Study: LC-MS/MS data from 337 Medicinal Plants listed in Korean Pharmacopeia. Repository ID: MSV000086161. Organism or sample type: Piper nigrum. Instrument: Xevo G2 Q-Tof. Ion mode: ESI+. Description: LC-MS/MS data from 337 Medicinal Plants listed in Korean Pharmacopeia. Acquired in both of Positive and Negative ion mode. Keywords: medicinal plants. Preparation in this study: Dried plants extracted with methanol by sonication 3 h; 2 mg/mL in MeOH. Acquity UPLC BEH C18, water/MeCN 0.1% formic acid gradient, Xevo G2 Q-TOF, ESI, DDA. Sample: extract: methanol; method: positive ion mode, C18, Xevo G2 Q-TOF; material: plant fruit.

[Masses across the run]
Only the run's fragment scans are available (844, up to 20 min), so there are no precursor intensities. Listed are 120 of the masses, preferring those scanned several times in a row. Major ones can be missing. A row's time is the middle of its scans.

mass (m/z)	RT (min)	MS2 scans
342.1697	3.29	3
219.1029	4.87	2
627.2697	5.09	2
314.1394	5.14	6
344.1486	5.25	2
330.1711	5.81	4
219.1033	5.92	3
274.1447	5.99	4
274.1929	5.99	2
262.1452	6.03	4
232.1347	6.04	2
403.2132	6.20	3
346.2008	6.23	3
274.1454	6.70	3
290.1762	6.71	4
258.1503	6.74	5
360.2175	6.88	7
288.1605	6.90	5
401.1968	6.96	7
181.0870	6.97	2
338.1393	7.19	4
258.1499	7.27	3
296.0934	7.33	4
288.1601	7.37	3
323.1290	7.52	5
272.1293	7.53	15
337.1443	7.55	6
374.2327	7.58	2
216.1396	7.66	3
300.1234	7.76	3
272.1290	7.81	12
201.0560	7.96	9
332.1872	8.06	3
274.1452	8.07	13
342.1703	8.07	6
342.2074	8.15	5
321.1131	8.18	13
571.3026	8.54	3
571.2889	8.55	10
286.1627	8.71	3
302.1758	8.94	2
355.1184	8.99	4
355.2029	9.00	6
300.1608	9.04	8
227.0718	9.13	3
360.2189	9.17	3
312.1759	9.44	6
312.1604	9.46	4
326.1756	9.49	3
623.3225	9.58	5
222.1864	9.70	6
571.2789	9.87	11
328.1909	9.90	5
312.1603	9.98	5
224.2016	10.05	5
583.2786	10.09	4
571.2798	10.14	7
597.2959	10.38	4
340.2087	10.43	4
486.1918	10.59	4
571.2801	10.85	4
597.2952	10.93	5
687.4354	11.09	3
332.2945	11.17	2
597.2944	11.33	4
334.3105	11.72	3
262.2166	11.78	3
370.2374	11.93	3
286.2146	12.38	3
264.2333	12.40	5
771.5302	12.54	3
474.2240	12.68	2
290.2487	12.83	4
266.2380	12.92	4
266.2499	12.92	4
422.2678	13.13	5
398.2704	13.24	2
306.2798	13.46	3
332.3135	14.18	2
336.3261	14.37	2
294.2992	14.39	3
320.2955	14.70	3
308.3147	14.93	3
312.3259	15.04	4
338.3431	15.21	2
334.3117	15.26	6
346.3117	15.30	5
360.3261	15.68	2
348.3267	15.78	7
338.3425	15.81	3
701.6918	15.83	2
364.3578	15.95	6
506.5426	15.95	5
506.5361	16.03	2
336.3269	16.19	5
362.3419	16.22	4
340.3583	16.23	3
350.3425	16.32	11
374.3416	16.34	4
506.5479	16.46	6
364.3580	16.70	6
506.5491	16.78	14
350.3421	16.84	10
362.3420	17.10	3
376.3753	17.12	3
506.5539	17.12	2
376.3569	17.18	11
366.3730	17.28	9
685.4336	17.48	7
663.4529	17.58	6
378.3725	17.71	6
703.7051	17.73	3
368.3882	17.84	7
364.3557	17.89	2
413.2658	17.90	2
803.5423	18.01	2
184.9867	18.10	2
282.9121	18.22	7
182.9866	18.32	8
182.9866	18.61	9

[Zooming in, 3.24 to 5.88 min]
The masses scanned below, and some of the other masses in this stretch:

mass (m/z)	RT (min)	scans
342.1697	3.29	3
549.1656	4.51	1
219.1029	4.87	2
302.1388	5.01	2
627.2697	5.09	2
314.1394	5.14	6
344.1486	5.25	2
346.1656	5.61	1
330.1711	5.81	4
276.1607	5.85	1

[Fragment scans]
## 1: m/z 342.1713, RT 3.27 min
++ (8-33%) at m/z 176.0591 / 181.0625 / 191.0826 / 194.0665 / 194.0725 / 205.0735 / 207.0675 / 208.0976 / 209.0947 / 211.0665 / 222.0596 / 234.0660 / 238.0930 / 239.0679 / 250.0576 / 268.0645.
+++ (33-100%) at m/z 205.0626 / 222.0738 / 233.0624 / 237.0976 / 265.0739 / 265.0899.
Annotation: The ion is C20H24NO4+. Some main peaks are unassigned, so the spectrum may be mixed.

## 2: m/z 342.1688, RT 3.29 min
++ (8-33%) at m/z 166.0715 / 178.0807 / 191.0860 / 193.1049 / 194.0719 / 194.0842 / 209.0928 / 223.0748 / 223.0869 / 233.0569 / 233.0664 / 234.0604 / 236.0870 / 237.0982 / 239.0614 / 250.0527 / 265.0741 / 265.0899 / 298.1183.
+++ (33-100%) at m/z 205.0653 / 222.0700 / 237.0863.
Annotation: The ion is C20H24NO4+. Some main peaks are unassigned, so the spectrum may be mixed.

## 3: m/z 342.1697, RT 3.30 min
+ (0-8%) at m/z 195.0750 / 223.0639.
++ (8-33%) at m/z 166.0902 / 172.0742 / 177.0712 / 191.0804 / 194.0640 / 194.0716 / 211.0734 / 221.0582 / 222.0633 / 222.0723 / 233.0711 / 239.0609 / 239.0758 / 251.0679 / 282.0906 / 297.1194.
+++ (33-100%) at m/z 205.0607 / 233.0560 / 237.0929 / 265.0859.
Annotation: The ion is C20H24NO4+.
Annotated peaks: m/z 265.0859 C17H13O3+; m/z 237.0929 C16H13O2+; m/z 177.0712 C14H9+

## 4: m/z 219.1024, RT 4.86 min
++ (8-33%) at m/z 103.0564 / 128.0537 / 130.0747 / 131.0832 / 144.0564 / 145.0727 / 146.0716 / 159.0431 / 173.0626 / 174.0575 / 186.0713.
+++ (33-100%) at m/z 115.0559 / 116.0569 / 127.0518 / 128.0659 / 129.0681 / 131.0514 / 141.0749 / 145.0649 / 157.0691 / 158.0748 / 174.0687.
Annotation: C13H15O3+; most likely C13H14O3 as [M+H]+. No structure assigned. Some main peaks are unassigned, so the spectrum may be mixed.

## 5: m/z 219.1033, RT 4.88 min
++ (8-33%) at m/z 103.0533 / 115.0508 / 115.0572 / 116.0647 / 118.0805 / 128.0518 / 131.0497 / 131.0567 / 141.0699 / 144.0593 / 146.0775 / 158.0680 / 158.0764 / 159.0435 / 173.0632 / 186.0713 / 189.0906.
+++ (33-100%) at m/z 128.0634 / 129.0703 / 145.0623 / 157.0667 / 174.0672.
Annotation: C13H15O3+; most likely C13H14O3 as [M+H]+. No structure assigned.
Annotated peaks: m/z 189.0906 C12H13O2+ (CH2O lost); m/z 157.0667 C11H9O+ (C2H6O2 lost); m/z 141.0699 C11H9+ (C2H6O3 lost); m/z 131.0497 C9H7O+ (C4H8O2 lost); m/z 129.0703 C10H9+ (C3H6O3 lost)

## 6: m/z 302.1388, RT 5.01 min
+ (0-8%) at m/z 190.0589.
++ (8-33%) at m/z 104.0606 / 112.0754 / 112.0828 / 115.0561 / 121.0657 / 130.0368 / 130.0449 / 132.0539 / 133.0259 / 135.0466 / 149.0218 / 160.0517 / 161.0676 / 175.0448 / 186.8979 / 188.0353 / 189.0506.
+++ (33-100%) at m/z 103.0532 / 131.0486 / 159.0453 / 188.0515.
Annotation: C17H20NO4+; most likely C17H19NO4 as [M+H]+. No structure assigned.
Annotated peaks: m/z 188.0353 C10H6NO3+; m/z 159.0453 C10H7O2+; m/z 131.0486 C9H7O+; m/z 121.0657 C8H9O+; m/z 115.0561 C9H7+; m/z 112.0754 C6H10NO+

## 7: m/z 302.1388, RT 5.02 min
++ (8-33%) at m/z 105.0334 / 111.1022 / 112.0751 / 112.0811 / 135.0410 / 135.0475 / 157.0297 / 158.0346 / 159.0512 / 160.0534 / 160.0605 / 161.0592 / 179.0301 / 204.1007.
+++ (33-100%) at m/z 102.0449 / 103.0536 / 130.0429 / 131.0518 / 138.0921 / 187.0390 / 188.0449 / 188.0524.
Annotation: Ion formula probably C17H20NO4+.

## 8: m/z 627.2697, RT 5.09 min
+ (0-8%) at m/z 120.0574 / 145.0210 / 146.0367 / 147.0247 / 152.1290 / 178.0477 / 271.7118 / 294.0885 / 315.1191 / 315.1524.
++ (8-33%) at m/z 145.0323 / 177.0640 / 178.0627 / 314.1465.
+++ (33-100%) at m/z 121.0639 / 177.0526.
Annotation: The ion is C36H39N2O8+. Class: Phenols.
Annotated peaks: m/z 177.0526 C5H9N2O5+

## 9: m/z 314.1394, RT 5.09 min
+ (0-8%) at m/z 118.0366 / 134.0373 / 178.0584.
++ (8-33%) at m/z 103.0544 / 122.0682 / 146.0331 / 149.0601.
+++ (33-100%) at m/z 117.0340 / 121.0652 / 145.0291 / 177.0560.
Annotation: [M+H]+ of feruloyltyramine (C18H19NO4); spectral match. COc1cc(C=CC(=O)NCCc2ccc(O)cc2)ccc1O.
Annotated peaks: m/z 177.0560 C10H9O3+ feruloyl acylium; m/z 149.0601 C9H9O2+ from *C=Cc1ccc(O)c(OC)c1; m/z 145.0291 C9H5O2+; m/z 121.0652 C8H9O+ from *CCc1ccc(O)cc1; m/z 117.0340 C8H5O+; m/z 103.0544 C8H7+

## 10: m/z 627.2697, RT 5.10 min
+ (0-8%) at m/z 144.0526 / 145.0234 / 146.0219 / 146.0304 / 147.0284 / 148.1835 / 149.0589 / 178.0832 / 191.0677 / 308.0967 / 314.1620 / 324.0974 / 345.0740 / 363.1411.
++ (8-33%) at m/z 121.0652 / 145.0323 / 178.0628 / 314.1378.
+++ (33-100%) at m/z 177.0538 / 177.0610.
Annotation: Elutes with scan 9, and the two masses fit one molecule, C18H19NO4, as [M+H]+ there and [2M+H]+ here. The ion is then C36H39N2O8+.

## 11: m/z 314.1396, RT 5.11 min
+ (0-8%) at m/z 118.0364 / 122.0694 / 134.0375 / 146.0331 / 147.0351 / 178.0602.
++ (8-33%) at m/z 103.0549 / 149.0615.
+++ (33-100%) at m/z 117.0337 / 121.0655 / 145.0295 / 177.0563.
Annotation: Level 2: feruloyltyramine | C18H19NO4 | [M+H]+ | COc1cc(C=CC(=O)NCCc2ccc(O)cc2)ccc1O. (Benzenoids > Phenols).
Annotated peaks: m/z 177.0563 C10H9O3+ feruloyl acylium; m/z 149.0615 C9H9O2+ from *C=Cc1ccc(O)c(OC)c1; m/z 145.0295 C9H5O2+; m/z 121.0655 C8H9O+ from *CCc1ccc(O)cc1; m/z 117.0337 C8H5O+; m/z 103.0549 C8H7+

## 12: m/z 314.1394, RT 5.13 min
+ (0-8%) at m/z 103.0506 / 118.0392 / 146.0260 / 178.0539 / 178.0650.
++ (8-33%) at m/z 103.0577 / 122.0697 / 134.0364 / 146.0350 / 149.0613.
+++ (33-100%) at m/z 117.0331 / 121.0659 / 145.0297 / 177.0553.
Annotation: [M+H]+, C18H19NO4, COc1cc(C=CC(=O)NCCc2ccc(O)cc2)ccc1O, feruloyltyramine [level 2]. Class: Benzenoids / Phenols.
Annotated peaks: m/z 177.0553 C10H9O3+ feruloyl acylium; m/z 149.0613 C9H9O2+ from *C=Cc1ccc(O)c(OC)c1; m/z 145.0297 C9H5O2+; m/z 121.0659 C8H9O+ from *CCc1ccc(O)cc1; m/z 117.0331 C8H5O+

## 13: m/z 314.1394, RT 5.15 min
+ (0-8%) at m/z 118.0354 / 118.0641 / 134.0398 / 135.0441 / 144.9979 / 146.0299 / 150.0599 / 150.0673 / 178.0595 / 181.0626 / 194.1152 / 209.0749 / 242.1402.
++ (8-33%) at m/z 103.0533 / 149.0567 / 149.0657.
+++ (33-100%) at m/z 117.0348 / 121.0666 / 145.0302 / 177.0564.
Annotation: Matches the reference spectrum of feruloyltyramine. Formula C18H19NO4, ion [M+H]+, structure COc1cc(C=CC(=O)NCCc2ccc(O)cc2)ccc1O. Belongs to Benzenoids > Phenols.
Annotated peaks: m/z 177.0564 C10H9O3+ feruloyl acylium; m/z 145.0302 C9H5O2+; m/z 121.0666 C8H9O+ from *CCc1ccc(O)cc1; m/z 117.0348 C8H5O+

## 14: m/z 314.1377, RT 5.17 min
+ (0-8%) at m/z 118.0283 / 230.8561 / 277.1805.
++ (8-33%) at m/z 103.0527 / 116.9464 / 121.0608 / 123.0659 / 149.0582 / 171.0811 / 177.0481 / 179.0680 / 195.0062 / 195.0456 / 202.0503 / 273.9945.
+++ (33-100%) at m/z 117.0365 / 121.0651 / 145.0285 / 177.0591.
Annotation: [M+H]+ of C18H19NO4; a weak lead is feruloyltyramine, COc1cc(C=CC(=O)NCCc2ccc(O)cc2)ccc1O or something close to it.
Annotated peaks: m/z 202.0503 C11H8NO3+; m/z 195.0456 C13H7O2+; m/z 171.0811 C12H11O+; m/z 145.0285 C9H5O2+; m/z 123.0659 C4H11O4+; m/z 121.0651 C8H9O+; m/z 118.0283 C7H4NO+
Structure candidates for C18H19NO4 [M+H]+, most likely first: feruloyltyramine, COc1cc(C=CC(=O)NCCc2ccc(O)cc2)ccc1O 0.43; COc1ccc(C=CC(=O)NCCc2ccc(O)cc2)cc1O 0.17; COc1cc(C=CC(=O)NCCc2cccc(O)c2)ccc1O 0.13; other 0.27

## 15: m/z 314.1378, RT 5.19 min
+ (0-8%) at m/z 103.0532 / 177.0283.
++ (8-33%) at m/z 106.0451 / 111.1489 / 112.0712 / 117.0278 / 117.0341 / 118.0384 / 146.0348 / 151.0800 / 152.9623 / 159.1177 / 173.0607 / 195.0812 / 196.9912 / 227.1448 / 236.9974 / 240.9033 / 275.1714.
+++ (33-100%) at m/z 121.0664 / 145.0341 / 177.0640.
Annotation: The ion is C18H20NO4+. Some main peaks are unassigned, so the spectrum may be mixed.

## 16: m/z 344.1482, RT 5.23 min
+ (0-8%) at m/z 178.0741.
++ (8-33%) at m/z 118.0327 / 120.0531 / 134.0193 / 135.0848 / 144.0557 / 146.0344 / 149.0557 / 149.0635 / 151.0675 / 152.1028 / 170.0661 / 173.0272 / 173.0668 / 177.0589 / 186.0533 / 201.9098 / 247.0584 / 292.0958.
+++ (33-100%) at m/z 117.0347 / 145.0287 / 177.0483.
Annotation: C19H22NO5+; most likely C19H21NO5 as [M+H]+. No structure assigned. Class: Cinnamic acids and derivatives.
Annotated peaks: m/z 145.0287 C9H5O2+; m/z 117.0347 C8H5O+

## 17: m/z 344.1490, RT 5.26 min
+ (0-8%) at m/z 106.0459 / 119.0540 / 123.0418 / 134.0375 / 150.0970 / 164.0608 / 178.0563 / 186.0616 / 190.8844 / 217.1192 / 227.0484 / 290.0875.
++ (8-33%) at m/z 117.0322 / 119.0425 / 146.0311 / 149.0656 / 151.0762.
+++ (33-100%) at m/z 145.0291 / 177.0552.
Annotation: Ion formula probably C19H22NO5+. A better scan would help confirm this.
Annotated peaks: m/z 177.0552 C10H9O3+; m/z 151.0762 C9H11O2+; m/z 145.0291 C9H5O2+

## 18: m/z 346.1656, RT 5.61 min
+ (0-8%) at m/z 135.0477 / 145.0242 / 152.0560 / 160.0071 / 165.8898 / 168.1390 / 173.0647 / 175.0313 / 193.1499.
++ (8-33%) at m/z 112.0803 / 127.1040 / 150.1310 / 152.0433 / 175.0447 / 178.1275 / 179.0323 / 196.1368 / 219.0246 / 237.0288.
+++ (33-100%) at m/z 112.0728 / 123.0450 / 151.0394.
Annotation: Ion formula probably C19H24NO5+.
Annotated peaks: m/z 168.1390 C10H18NO+; m/z 152.0560 C4H10NO5+; m/z 151.0394 C8H7O3+; m/z 123.0450 C7H7O2+

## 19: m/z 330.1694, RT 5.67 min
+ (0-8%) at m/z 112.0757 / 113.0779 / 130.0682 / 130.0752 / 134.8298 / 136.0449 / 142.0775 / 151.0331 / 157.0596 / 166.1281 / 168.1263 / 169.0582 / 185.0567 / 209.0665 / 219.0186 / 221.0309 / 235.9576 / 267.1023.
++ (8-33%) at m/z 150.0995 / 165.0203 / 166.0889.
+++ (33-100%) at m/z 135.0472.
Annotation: Ion formula probably C19H24NO4+. Some main peaks are unassigned, so the spectrum may be mixed.

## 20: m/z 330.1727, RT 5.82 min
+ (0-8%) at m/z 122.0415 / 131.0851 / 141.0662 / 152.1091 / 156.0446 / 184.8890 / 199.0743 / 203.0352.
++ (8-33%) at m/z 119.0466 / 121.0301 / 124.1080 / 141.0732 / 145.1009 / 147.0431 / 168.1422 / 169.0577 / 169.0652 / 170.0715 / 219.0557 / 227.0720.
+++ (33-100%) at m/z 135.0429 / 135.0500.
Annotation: Ion formula probably C16H28NO4S+. A better scan would help confirm this.

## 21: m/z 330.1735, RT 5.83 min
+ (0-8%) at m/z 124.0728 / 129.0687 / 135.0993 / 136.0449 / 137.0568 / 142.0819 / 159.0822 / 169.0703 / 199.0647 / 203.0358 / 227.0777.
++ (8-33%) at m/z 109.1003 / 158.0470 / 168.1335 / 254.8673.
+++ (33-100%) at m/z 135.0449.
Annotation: Ion formula probably C16H28NO4S+.
Annotated peaks: m/z 169.0703 C9H13OS+; m/z 159.0822 C11H11O+; m/z 158.0470 C6H8NO4+; m/z 136.0449 C4H10NO2S+; m/z 135.0449 C8H7O2+

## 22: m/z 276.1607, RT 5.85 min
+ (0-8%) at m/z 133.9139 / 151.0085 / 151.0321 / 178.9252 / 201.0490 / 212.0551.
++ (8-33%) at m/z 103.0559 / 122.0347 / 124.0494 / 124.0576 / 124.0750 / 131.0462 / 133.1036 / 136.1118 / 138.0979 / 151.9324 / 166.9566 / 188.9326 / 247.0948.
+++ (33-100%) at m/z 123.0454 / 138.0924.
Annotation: C16H22NO3+; most likely C16H21NO3 as [M+H]+. No structure assigned.
Annotated peaks: m/z 138.0924 C8H12NO+; m/z 136.1118 C9H14N+; m/z 124.0750 C7H10NO+; m/z 123.0454 C7H7O2+; m/z 103.0559 C8H7+

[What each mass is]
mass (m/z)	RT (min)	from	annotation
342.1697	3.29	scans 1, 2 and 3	probably C20H24NO4+ (the spectrum may be mixed)
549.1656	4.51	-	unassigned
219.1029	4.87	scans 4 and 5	probably C13H14O3 [M+H]+ (the spectrum may be mixed)
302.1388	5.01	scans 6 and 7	probably C17H19NO4 [M+H]+
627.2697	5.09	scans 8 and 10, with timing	probably [2M+H]+ of the molecule that gives 314.1394 (putatively feruloyltyramine)
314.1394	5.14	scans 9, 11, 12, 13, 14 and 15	putatively feruloyltyramine, C18H19NO4 [M+H]+
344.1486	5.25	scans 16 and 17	probably C19H21NO5 [M+H]+
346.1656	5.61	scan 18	tentatively C19H24NO5+
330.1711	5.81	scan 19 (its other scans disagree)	tentatively C19H24NO4+ (the spectrum may be mixed)
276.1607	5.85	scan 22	probably C16H21NO3 [M+H]+

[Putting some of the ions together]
- At 5.14 min, 2 masses probably come from one molecule, putatively feruloyltyramine (C18H19NO4): 314.1394 [M+H]+ and 627.2697 [2M+H]+.